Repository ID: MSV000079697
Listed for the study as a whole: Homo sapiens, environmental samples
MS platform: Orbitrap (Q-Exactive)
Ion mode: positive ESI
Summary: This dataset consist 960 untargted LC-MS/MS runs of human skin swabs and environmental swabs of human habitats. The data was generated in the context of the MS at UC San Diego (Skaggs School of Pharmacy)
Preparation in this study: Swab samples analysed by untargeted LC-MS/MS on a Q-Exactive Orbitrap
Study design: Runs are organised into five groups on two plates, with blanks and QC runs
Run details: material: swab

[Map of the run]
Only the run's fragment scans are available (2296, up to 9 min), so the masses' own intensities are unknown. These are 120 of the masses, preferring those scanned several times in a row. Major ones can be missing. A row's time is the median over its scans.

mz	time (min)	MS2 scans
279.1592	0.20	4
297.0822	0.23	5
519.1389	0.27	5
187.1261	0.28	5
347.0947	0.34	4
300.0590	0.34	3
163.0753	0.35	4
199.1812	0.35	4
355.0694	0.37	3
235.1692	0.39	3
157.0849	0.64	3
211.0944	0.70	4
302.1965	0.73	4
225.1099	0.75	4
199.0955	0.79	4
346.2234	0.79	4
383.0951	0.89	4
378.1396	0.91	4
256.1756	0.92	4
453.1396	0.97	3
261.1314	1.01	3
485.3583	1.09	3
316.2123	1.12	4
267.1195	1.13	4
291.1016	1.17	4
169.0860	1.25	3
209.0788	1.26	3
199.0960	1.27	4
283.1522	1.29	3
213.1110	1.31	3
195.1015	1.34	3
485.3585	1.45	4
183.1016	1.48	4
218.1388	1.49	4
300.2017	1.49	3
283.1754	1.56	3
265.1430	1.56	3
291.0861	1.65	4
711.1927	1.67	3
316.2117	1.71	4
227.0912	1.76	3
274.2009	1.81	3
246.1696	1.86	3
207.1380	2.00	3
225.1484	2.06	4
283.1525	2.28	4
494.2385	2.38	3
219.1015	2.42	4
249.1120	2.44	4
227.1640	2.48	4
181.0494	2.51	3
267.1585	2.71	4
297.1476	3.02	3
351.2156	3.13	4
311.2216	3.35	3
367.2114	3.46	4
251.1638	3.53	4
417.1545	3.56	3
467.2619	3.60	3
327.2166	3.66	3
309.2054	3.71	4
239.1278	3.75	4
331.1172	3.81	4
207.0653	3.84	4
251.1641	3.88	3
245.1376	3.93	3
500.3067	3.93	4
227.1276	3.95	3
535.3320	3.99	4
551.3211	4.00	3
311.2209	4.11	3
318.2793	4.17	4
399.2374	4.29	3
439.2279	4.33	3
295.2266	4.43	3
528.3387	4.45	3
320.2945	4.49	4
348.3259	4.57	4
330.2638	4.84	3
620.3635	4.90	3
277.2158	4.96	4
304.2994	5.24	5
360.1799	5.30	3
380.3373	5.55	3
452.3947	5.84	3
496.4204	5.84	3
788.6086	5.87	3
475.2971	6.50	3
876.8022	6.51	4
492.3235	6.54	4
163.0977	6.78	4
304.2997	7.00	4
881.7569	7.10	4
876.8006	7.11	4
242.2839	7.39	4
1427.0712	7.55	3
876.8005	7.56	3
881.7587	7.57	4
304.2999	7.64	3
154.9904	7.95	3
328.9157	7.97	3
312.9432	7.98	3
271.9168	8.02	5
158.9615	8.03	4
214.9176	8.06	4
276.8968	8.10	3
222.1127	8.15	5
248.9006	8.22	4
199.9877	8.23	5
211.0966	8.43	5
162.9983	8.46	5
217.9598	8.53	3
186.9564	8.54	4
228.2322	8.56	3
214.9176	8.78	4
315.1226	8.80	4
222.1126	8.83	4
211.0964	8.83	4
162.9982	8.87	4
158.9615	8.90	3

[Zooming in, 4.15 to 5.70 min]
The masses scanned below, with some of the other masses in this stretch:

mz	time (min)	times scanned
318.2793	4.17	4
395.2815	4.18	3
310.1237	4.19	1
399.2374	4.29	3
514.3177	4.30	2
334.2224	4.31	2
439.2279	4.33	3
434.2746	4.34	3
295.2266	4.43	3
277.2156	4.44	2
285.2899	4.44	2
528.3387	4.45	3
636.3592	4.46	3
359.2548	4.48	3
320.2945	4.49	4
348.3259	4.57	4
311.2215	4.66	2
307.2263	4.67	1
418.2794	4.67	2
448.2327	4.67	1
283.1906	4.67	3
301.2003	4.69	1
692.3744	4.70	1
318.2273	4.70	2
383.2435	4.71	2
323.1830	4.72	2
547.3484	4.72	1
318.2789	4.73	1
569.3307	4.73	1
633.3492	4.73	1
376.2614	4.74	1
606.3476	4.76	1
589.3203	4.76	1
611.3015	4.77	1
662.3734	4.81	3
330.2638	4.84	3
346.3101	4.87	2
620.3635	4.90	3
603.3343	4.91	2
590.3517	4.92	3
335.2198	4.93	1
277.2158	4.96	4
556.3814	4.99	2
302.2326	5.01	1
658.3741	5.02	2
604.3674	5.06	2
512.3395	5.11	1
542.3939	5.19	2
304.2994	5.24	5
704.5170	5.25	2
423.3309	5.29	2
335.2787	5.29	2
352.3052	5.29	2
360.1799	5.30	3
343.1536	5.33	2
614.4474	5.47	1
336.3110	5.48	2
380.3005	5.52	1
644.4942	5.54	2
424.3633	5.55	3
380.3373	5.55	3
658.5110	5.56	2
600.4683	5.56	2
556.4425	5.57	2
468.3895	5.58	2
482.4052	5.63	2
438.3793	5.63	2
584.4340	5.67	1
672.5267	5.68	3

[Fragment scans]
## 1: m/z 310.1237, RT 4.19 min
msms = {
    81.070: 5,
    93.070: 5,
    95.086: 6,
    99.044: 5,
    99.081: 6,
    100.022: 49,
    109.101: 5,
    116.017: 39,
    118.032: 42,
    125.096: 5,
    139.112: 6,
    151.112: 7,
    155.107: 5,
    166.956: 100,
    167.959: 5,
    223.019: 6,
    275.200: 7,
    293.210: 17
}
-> Small ions: 109.101 C8H13+, 99.081 C6H11O+, 95.086 C7H11+.

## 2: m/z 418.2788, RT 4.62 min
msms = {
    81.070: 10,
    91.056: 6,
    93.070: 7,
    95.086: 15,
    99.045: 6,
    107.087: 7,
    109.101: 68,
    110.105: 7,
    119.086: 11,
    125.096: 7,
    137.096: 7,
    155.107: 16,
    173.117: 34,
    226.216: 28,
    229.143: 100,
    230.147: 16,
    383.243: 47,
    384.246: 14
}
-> Ion formula C21H40NO7+; adduct and structure open.
Peaks:
- 81.070: C6H9+
- 93.070: C7H9+
- 95.086: C7H11+
- 99.045: C5H7O2+
- 109.101: C8H13+
- 119.086: C9H11+
- 125.096: C8H13O+
- 137.096: C9H13O+
- 155.107: C9H15O2+
- 173.117: C9H17O3+
- 226.216: C14H28NO+ (C7H12O6 lost)
- 229.143: C12H21O4+ (C9H19NO3 lost)
- 383.243: C21H35O6+ (H2O + NH3 lost)

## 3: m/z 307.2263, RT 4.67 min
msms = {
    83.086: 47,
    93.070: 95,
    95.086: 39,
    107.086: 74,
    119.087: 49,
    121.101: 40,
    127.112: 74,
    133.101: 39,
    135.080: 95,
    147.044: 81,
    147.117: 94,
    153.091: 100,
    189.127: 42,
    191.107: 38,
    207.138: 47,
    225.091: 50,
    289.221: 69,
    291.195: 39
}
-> C19H31O3+; most likely C19H30O3 as [M+H]+. No structure assigned.
Peaks:
- 83.086: C6H11+
- 93.070: C7H9+
- 95.086: C7H11+
- 107.086: C8H11+
- 121.101: C9H13+ (C10H18O3 lost)
- 127.112: C8H15O+ (C11H16O2 lost)
- 133.101: C10H13+ (C9H18O3 lost)
- 135.080: C9H11O+ (C10H20O2 lost)
- 147.044: C9H7O2+
- 147.117: C11H15+ (C8H16O3 lost)
- 153.091: C9H13O2+ (C10H18O lost)
- 189.127: C13H17O+ (C6H14O2 lost)
- 191.107: C12H15O2+ (C7H16O lost)
- 207.138: C13H19O2+ (C6H12O lost)
- 291.195: C18H27O3+ (CH4 lost)

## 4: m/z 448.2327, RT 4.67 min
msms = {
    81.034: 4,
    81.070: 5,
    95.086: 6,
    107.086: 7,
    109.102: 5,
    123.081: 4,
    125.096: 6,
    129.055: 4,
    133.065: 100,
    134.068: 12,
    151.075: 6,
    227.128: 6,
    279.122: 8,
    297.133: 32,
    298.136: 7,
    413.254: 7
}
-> C24H34NO7+; most likely C24H30O7 as [M+NH4]+. No structure assigned.
Peaks:
- 81.034: C5H5O+
- 81.070: C6H9+
- 95.086: C7H11+
- 107.086: C8H11+
- 109.102: C8H13+
- 123.081: C8H11O+
- 125.096: C8H13O+
- 129.055: C6H9O3+
- 133.065: C9H9O+
- 151.075: C9H11O2+
- 227.128: C12H19O4+
- 279.122: C15H19O5+ (C9H15NO2 lost)
- 297.133: C15H21O6+ (C9H13NO lost)

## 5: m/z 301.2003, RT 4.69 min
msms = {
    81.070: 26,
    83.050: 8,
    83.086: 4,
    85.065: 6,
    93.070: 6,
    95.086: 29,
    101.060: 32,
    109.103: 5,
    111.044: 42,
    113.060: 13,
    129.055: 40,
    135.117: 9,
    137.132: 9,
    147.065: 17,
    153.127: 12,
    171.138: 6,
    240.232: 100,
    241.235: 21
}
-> Ion formula C16H29O5+; adduct and structure open.
Peaks:
- 81.070: C6H9+
- 83.050: C5H7O+
- 83.086: C6H11+
- 85.065: C5H9O+
- 93.070: C7H9+
- 95.086: C7H11+
- 101.060: C5H9O2+
- 111.044: C6H7O2+ (C10H22O3 lost)
- 113.060: C6H9O2+ (C10H20O3 lost)
- 129.055: C6H9O3+ (C10H20O2 lost)
- 135.117: C10H15+ (C6H14O5 lost)
- 137.132: C10H17+ (C6H12O5 lost)
- 147.065: C6H11O4+ (C10H18O lost)
- 153.127: C10H17O+ (C6H12O4 lost)
- 171.138: C10H19O2+ (C6H10O3 lost)

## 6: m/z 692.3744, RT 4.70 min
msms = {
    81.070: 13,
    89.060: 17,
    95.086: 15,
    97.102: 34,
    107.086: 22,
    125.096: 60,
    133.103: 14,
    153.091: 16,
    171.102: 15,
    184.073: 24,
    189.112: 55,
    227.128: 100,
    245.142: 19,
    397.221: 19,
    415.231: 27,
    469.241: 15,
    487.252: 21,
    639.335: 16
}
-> Small ions: 171.102 C9H15O3+, 107.086 C8H11+, 97.102 C7H13+, 95.086 C7H11+, 89.060 C4H9O2+, 81.070 C6H9+. Commonly read as 89.060 (polyethylene glycol unit), though other structures fit.

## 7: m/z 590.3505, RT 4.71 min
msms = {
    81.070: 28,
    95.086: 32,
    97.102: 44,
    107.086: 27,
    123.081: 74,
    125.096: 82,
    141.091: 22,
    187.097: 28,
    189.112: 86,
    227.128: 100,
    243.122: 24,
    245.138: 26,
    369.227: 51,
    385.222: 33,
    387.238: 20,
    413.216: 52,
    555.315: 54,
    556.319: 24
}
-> Ion formula probably C29H52NO11+.
Peaks:
- 81.070: C6H9+
- 95.086: C7H11+
- 97.102: C7H13+
- 107.086: C8H11+
- 123.081: C8H11O+
- 125.096: C8H13O+
- 141.091: C8H13O2+
- 187.097: C9H15O4+
- 189.112: C9H17O4+
- 227.128: C12H19O4+
- 243.122: C12H19O5+
- 245.138: C12H21O5+
- 369.227: C20H33O6+
- 385.222: C20H33O7+
- 387.238: C20H35O7+
- 413.216: C21H33O8+ (C8H19NO3 lost)
- 555.315: C29H47O10+ (H2O + NH3 lost)

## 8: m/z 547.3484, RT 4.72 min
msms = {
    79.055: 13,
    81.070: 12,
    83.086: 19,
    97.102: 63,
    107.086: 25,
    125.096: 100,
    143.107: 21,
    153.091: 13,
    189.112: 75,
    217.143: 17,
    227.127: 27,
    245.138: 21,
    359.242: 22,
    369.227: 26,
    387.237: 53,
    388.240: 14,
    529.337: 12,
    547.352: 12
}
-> C28H51O10+; most likely C28H50O10 as [M+H]+. No structure assigned.
Peaks:
- 79.055: C6H7+
- 81.070: C6H9+
- 83.086: C6H11+
- 97.102: C7H13+
- 107.086: C8H11+
- 125.096: C8H13O+
- 143.107: C8H15O2+
- 153.091: C9H13O2+
- 189.112: C9H17O4+
- 217.143: C11H21O4+
- 227.127: C12H19O4+
- 245.138: C12H21O5+
- 359.242: C19H35O6+ (C9H16O4 lost)
- 369.227: C20H33O6+ (C8H18O4 lost)
- 387.237: C20H35O7+ (C8H16O3 lost)
- 529.337: C28H49O9+ (H2O lost)
- 547.352: C28H51O10+ (precursor)

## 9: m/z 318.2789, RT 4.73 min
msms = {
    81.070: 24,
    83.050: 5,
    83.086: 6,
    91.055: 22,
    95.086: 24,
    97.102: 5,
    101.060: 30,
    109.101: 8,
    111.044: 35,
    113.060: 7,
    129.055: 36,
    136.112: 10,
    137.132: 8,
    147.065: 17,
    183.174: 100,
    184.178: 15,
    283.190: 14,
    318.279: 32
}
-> C21H36NO+; most likely C21H36NO as [M]+. No structure assigned.
Peaks:
- 81.070: C6H9+
- 83.050: C5H7O+
- 83.086: C6H11+
- 91.055: C7H7+
- 95.086: C7H11+
- 97.102: C7H13+
- 109.101: C8H13+
- 136.112: C9H14N+ (C12H22O lost)
- 137.132: C10H17+ (C11H19NO lost)
- 183.174: C12H23O+ (C9H13N lost)
- 318.279: C21H36NO+ (precursor)
Ranked candidates for C21H36NO [M]+:
- 13% CCCCCCCCC(=O)CCC[N+](C)(C)Cc1ccccc1 (in silico)
- 87% something else

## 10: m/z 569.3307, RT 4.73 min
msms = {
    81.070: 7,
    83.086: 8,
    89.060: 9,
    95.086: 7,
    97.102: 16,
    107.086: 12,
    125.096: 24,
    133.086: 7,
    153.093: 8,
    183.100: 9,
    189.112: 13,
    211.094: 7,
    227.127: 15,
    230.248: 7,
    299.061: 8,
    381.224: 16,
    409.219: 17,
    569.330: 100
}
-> Appears at about the same time as scan 8, and the two masses fit one molecule, C28H50O10, as [M+H]+ there and [M+Na]+ here. That would make the ion C28H50NaO10+.
Peaks:
- 81.070: C6H9+
- 83.086: C6H11+
- 89.060: C4H9O2+
- 95.086: C7H11+
- 97.102: C7H13+
- 107.086: C8H11+
- 125.096: C8H13O+
- 133.086: C6H13O3+
- 183.100: C8H16NaO3+
- 189.112: C9H17O4+
- 211.094: C9H16NaO4+
- 227.127: C12H19O4+
- 381.224: C19H34NaO6+ (C9H16O4 lost)
- 409.219: C20H34NaO7+ (C8H16O3 lost)
- 569.330: C28H50NaO10+ (precursor)

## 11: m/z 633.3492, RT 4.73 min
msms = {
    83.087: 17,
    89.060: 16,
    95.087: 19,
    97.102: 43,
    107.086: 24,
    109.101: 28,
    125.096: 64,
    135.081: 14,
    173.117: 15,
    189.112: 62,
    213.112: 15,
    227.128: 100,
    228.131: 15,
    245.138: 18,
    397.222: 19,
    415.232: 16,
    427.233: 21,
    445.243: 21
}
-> Small ions: 109.101 C8H13+, 107.086 C8H11+, 97.102 C7H13+, 89.060 C4H9O2+. Commonly read as 89.060 (polyethylene glycol unit), though other structures fit. Ranked ion formulas (unconfirmed): C31H53O13+, score 0.43.

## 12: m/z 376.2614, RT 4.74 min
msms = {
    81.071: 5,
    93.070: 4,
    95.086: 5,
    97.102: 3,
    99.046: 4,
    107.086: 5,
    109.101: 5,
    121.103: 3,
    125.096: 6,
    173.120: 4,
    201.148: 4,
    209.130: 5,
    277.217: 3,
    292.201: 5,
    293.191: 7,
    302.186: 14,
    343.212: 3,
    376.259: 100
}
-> Tentatively CC(C)(C)C(=O)Nc1cc(NC(=O)C(C)(C)C)cc(NC(=O)C(C)(C)C)c1 (C21H33N3O3, [M+H]+). This scan alone may not settle the call.
Peaks:
- 93.070: C7H9+
- 95.086: C7H11+
- 97.102: C7H13+
- 107.086: C8H11+
- 109.101: C8H13+
- 125.096: C8H13O+
- 173.120: C12H15N+•
- 201.148: C11H21O3+ (C10H13N3 lost)
- 277.217: C18H29O2+ (C3H5N3O lost)
- 292.201: C16H26N3O2+ (C5H8O lost)
- 302.186: C17H24N3O2+ (C4H10O lost)
- 376.259: C21H34N3O3+ (precursor)
Ranked candidates for C21H33N3O3 [M+H]+:
- 60% CC(C)(C)C(=O)Nc1cc(NC(=O)C(C)(C)C)cc(NC(=O)C(C)(C)C)c1
- 4% N-[3,5-bis(2-methylbutanoylamino)phenyl]-2-methylbutanamide, CCC(C)C(=O)Nc1cc(NC(=O)C(C)CC)cc(NC(=O)C(C)CC)c1
- 36% something else

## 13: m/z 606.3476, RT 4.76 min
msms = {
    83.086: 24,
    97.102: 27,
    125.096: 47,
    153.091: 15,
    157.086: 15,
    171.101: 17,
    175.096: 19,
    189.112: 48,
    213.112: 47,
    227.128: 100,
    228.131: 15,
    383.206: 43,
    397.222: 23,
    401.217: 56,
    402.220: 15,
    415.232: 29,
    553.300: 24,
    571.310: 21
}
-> Ion formula probably C29H52NO12+.
Peaks:
- 83.086: C6H11+
- 97.102: C7H13+
- 125.096: C8H13O+
- 153.091: C9H13O2+
- 157.086: C8H13O3+
- 171.101: C9H15O3+
- 175.096: C8H15O4+
- 189.112: C9H17O4+
- 213.112: C11H17O4+
- 227.128: C12H19O4+
- 383.206: C20H31O7+
- 397.222: C21H33O7+
- 401.217: C20H33O8+
- 415.232: C21H35O8+ (C8H17NO4 lost)
- 553.300: C29H45O10+ (2 H2O + NH3 lost)
- 571.310: C29H47O11+ (H2O + NH3 lost)

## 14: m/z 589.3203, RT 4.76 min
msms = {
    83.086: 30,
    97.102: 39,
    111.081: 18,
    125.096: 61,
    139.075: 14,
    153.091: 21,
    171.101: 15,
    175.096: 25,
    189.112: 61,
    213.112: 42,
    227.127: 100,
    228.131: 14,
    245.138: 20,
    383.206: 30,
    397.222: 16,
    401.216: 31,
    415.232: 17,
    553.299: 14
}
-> Ion formula probably C29H49O12+.
Peaks:
- 83.086: C6H11+
- 97.102: C7H13+
- 111.081: C7H11O+
- 125.096: C8H13O+
- 139.075: C8H11O2+
- 153.091: C9H13O2+
- 171.101: C9H15O3+
- 175.096: C8H15O4+
- 189.112: C9H17O4+
- 213.112: C11H17O4+
- 227.127: C12H19O4+
- 245.138: C12H21O5+
- 383.206: C20H31O7+
- 397.222: C21H33O7+ (C8H16O5 lost)
- 401.216: C20H33O8+ (C9H16O4 lost)
- 415.232: C21H35O8+ (C8H14O4 lost)
- 553.299: C29H45O10+ (2 H2O lost)

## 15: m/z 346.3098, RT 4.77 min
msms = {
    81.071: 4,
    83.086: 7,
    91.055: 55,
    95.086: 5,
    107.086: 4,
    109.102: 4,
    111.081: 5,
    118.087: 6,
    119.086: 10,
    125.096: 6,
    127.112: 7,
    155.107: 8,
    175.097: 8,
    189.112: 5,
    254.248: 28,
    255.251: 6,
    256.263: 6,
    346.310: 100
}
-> C23H40NO+; most likely C23H40NO as [M]+. No structure assigned.
Peaks:
- 81.071: C6H9+
- 83.086: C6H11+
- 91.055: C7H7+
- 95.086: C7H11+
- 107.086: C8H11+
- 109.102: C8H13+
- 111.081: C7H11O+
- 119.086: C9H11+
- 125.096: C8H13O+
- 127.112: C8H15O+
- 254.248: C16H32NO+ (C7H8 lost)
- 256.263: C16H34NO+ (C7H6 lost)
- 346.310: C23H40NO+ (precursor)
Ranked candidates for C23H40NO [M]+:
- 25% CC(=O)CCCCCCCCCCCC[N+](C)(C)Cc1ccccc1
- 75% something else

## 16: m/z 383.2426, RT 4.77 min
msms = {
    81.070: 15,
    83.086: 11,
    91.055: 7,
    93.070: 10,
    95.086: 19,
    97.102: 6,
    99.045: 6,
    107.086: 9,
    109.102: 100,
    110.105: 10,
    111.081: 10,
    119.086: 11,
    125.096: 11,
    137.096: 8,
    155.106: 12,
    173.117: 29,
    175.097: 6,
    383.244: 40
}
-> Ion formula probably C21H35O6+.
Peaks:
- 81.070: C6H9+
- 83.086: C6H11+
- 91.055: C7H7+
- 93.070: C7H9+
- 95.086: C7H11+
- 97.102: C7H13+
- 99.045: C5H7O2+
- 107.086: C8H11+
- 109.102: C8H13+
- 111.081: C7H11O+
- 119.086: C9H11+
- 125.096: C8H13O+
- 137.096: C9H13O+
- 155.106: C9H15O2+
- 173.117: C9H17O3+
- 175.097: C8H15O4+
- 383.244: C21H35O6+ (precursor)

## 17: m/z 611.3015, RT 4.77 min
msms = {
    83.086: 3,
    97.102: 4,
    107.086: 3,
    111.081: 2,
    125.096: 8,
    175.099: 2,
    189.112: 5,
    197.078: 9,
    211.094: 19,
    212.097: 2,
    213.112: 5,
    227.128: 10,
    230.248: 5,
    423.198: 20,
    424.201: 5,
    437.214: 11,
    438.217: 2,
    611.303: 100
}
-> Ion formula probably C29H48NaO12+.
Peaks:
- 83.086: C6H11+
- 97.102: C7H13+
- 107.086: C8H11+
- 111.081: C7H11O+
- 125.096: C8H13O+
- 189.112: C9H17O4+
- 197.078: C8H14NaO4+
- 211.094: C9H16NaO4+
- 213.112: C11H17O4+
- 227.128: C12H19O4+
- 423.198: C20H32NaO8+ (C9H16O4 lost)
- 437.214: C21H34NaO8+ (C8H14O4 lost)
- 611.303: C29H48NaO12+ (precursor)

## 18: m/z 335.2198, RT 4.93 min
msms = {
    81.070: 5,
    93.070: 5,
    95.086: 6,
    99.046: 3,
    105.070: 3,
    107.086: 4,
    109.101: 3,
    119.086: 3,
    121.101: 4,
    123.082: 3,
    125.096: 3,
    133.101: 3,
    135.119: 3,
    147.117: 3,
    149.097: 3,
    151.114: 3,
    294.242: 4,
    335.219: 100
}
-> C18H32NaO4+; most likely C18H32O4 as [M+Na]+. No structure assigned. Another ion of the same compound would help confirm this.
Peaks:
- 81.070: C6H9+
- 93.070: C7H9+
- 95.086: C7H11+
- 105.070: C8H9+
- 107.086: C8H11+
- 109.101: C8H13+
- 119.086: C9H11+
- 121.101: C9H13+
- 125.096: C8H13O+
- 133.101: C10H13+
- 147.117: C11H15+
- 149.097: C10H13O+
- 335.219: C18H32NaO4+ (precursor)

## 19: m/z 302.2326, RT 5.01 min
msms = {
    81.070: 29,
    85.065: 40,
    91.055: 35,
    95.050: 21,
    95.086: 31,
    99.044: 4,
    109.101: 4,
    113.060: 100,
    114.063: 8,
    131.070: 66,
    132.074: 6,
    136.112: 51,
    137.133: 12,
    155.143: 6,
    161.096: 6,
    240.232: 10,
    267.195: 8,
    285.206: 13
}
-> Ion formula C16H32NO4+; adduct and structure open.
Peaks:
- 81.070: C6H9+
- 85.065: C5H9O+
- 91.055: C7H7+
- 95.050: C6H7O+
- 95.086: C7H11+
- 99.044: C5H7O2+
- 109.101: C8H13+ (C8H19NO4 lost)
- 113.060: C6H9O2+ (C10H23NO2 lost)
- 131.070: C6H11O3+ (C10H21NO lost)
- 137.133: C10H17+ (C6H15NO4 lost)
- 155.143: C10H19O+ (C6H13NO3 lost)
- 161.096: C11H13O+
- 240.232: C15H30NO+ (CH2O3 lost)
- 267.195: C16H27O3+ (H2O + NH3 lost)
- 285.206: C16H29O4+ (NH3 lost)

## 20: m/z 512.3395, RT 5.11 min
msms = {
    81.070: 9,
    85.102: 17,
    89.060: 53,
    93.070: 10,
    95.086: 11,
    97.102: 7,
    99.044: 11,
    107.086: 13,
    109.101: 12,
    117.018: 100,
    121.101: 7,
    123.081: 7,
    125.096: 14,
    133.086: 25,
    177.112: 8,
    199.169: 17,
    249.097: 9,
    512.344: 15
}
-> Ion formula probably C24H50NO10+.
Peaks:
- 81.070: C6H9+
- 85.102: C6H13+
- 89.060: C4H9O2+
- 93.070: C7H9+
- 95.086: C7H11+
- 97.102: C7H13+
- 99.044: C5H7O2+
- 107.086: C8H11+
- 109.101: C8H13+
- 117.018: C4H5O4+
- 121.101: C9H13+
- 123.081: C8H11O+
- 125.096: C8H13O+
- 133.086: C6H13O3+
- 177.112: C8H17O4+
- 199.169: C12H23O2+
- 249.097: C10H17O7+
- 512.344: C24H50NO10+ (precursor)
Ranked candidates for C24H46O10 [M+NH4]+:
- 15% CCCCCCCCCCOCCOCCOCCOCCOCCOCCOC(=O)C(=O)O (in silico)
- 85% something else

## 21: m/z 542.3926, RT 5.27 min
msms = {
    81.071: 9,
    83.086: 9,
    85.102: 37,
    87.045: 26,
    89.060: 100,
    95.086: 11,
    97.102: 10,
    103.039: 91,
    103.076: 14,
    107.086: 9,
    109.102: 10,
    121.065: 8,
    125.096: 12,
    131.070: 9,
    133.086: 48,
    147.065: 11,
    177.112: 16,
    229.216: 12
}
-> Tentatively CCCCCCCCCCOCCOCCOCCOCCOCCOCCOCCOCC(=O)O or a related isomer (C26H52O10, [M+NH4]+).
Peaks:
- 81.071: C6H9+
- 83.086: C6H11+
- 85.102: C6H13+
- 87.045: C4H7O2+
- 89.060: C4H9O2+
- 95.086: C7H11+
- 97.102: C7H13+
- 103.039: C4H7O3+
- 103.076: C5H11O2+
- 107.086: C8H11+
- 109.102: C8H13+
- 121.065: C8H9O+
- 125.096: C8H13O+
- 131.070: C6H11O3+
- 133.086: C6H13O3+
- 147.065: C6H11O4+
- 177.112: C8H17O4+
- 229.216: C14H29O2+

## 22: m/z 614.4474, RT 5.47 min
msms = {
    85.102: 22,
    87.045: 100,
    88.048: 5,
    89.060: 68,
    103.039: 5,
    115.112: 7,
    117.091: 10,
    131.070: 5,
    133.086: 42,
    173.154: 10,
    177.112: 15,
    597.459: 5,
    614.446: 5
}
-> C30H64NO11+; most likely C30H60O11 as [M+NH4]+. No structure assigned.
Peaks:
- 85.102: C6H13+
- 87.045: C4H7O2+
- 89.060: C4H9O2+
- 103.039: C4H7O3+
- 115.112: C7H15O+
- 117.091: C6H13O2+
- 131.070: C6H11O3+
- 133.086: C6H13O3+
- 173.154: C10H21O2+
- 177.112: C8H17O4+
- 614.446: C30H64NO11+ (precursor)
Ranked candidates for C30H60O11 [M+NH4]+:
- 49% CCCCCCCCCCOCCOCCOCCOCCOCCOCCOCCOCCOCCOC(C)=O
- 51% something else

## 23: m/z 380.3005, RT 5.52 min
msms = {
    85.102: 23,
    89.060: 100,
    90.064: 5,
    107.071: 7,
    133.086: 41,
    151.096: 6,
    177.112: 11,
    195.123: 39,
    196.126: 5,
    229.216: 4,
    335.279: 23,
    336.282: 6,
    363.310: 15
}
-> C19H42NO6+; most likely C19H38O6 as [M+NH4]+. No structure assigned. Class: Carboxylic acids and derivatives.
Peaks:
- 85.102: C6H13+
- 89.060: C4H9O2+
- 107.071: C4H11O3+
- 133.086: C6H13O3+
- 151.096: C6H15O4+
- 177.112: C8H17O4+
- 195.123: C8H19O5+ (C11H23NO lost)
- 229.216: C14H29O2+ (C5H13NO4 lost)
- 335.279: C18H39O5+ (CH3NO lost)
Ranked candidates for C19H38O6 [M+NH4]+:
- 18% CCCCCCCCCCOCCOCCOCCOCCOC=O (in silico)
- 82% something else

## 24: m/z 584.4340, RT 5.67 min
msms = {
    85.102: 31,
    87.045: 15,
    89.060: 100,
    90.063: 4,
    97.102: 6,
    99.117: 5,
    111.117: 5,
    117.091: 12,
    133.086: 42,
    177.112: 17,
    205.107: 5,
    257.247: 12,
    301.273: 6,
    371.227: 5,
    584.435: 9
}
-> Level 3: related to the [M+NH4]+ ion of Polidocanol, CCCCCCCCCCCCOCCOCCOCCOCCOCCOCCOCCOCCOCCO, with -CH4 (-16.0313 Da). (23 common, 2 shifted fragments) Likely C29H58O10, observed as [M+NH4]+. The scaffold is a hypothesis.
Peaks:
- 85.102: C6H13+
- 87.045: C4H7O2+
- 89.060: C4H9O2+
- 97.102: C7H13+
- 99.117: C7H15+
- 111.117: C8H15+
- 117.091: C6H13O2+
- 133.086: C6H13O3+
- 177.112: C8H17O4+
- 205.107: C9H17O5+
- 257.247: C16H33O2+
- 301.273: C18H37O3+
- 371.227: C16H35O9+
- 584.435: C29H62NO10+ (precursor)

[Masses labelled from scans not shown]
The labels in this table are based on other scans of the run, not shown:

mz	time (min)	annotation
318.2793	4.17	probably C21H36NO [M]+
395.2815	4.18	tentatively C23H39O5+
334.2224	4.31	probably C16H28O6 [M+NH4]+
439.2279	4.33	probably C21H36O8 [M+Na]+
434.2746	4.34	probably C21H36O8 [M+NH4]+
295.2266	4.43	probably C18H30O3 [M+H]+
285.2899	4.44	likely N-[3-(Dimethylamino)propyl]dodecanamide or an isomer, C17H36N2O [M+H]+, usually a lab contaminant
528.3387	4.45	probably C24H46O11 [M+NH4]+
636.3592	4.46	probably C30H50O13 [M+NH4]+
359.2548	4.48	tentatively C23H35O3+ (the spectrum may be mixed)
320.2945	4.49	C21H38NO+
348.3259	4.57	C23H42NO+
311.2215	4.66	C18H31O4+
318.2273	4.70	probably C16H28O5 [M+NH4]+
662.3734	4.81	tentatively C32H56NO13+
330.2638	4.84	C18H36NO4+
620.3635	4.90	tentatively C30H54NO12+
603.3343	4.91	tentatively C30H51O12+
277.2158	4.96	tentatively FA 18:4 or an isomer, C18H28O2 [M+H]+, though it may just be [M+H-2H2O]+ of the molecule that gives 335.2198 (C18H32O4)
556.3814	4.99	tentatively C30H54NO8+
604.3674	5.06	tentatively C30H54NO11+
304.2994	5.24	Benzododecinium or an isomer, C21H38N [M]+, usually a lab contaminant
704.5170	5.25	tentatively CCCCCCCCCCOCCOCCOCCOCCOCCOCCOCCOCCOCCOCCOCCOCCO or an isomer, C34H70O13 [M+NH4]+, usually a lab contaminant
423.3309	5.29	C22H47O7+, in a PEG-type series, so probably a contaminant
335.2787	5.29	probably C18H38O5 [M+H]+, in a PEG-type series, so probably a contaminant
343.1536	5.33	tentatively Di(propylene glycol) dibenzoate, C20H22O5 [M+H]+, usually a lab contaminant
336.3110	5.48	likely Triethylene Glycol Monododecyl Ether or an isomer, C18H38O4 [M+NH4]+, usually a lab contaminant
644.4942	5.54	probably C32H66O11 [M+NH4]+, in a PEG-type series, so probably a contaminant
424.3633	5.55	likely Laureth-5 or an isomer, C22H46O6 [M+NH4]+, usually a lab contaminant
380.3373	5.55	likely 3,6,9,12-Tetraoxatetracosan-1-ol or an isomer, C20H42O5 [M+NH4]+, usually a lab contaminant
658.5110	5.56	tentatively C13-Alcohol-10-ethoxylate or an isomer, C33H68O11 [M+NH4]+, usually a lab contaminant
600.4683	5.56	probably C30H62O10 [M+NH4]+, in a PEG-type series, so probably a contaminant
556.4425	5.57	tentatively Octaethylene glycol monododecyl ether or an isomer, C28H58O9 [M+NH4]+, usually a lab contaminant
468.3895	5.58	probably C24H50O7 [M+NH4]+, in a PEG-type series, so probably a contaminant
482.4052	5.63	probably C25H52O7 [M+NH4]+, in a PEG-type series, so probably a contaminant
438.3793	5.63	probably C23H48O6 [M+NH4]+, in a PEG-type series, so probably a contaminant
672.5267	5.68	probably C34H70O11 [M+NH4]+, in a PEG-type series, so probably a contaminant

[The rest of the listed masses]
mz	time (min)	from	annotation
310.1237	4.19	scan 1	unassigned
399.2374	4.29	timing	probably [M+H-H2O]+ of the molecule that gives 434.2746 (C21H36O8)
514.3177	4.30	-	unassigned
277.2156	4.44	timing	probably [M+H-H2O]+ of the molecule that gives 295.2266 (C18H30O3)
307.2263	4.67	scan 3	probably C19H30O3 [M+H]+
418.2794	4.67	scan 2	C21H40NO7+
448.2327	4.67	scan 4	probably C24H30O7 [M+NH4]+
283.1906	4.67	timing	probably [M+H-H2O]+ of the molecule that gives 318.2273 (C16H28O5)
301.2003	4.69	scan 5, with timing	probably [M+H]+ of the molecule that gives 318.2273 (C16H28O5)
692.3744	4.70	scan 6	unassigned
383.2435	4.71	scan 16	tentatively C21H35O6+
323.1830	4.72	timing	probably [M+Na]+ of the molecule that gives 318.2273 (C16H28O5)
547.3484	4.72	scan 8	probably C28H50O10 [M+H]+
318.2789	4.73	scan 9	probably C21H36NO [M]+
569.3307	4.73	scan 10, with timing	probably [M+Na]+ of the molecule that gives 547.3484 (C28H50O10)
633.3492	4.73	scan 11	unassigned
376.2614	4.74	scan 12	tentatively CC(C)(C)C(=O)Nc1cc(NC(=O)C(C)(C)C)cc(NC(=O)C(C)(C)C)c1, C21H33N3O3 [M+H]+, usually a lab contaminant
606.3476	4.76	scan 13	tentatively C29H52NO12+
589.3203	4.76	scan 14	tentatively C29H49O12+
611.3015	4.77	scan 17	tentatively C29H48NaO12+
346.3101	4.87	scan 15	probably C23H40NO [M]+
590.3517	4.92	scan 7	tentatively C29H52NO11+
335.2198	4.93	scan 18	probably C18H32O4 [M+Na]+
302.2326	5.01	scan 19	C16H32NO4+
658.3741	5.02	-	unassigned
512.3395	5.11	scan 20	tentatively C24H50NO10+
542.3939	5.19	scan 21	tentatively CCCCCCCCCCOCCOCCOCCOCCOCCOCCOCCOCC(=O)O or an isomer, C26H52O10 [M+NH4]+, usually a lab contaminant
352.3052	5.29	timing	probably [M+NH4]+ of the molecule that gives 335.2787 (C18H38O5), in a PEG-type series, so probably a contaminant
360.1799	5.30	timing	probably [M+NH4]+ of the molecule that gives 343.1536 (tentatively Di(propylene glycol) dibenzoate), usually a lab contaminant
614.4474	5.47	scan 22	probably C30H60O11 [M+NH4]+
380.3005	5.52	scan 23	probably C19H38O6 [M+NH4]+
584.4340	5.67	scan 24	probably C29H58O10 [M+NH4]+

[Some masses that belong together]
- At 4.34 min, 2 masses probably come from one molecule, C21H36O8: 434.2746 [M+NH4]+ and 399.2374 [M+H-H2O]+.
- At 4.43 min, 2 masses probably come from one molecule, C18H30O3: 295.2266 [M+H]+ and 277.2156 [M+H-H2O]+.
- At 4.70 min, 4 masses probably come from one molecule, C16H28O5: 318.2273 [M+NH4]+, 301.2003 [M+H]+, 323.1830 [M+Na]+ and 283.1906 [M+H-H2O]+.
- At 4.72 min, 2 masses probably come from one molecule, C28H50O10: 547.3484 [M+H]+ and 569.3307 [M+Na]+.
- At 5.29 min, 2 masses probably come from one molecule, C18H38O5, in a PEG-type series, so probably a contaminant: 335.2787 [M+H]+ and 352.3052 [M+NH4]+.
- At 5.33 min, 2 masses probably come from one molecule, tentatively Di(propylene glycol) dibenzoate (C20H22O5), usually a lab contaminant: 343.1536 [M+H]+ and 360.1799 [M+NH4]+.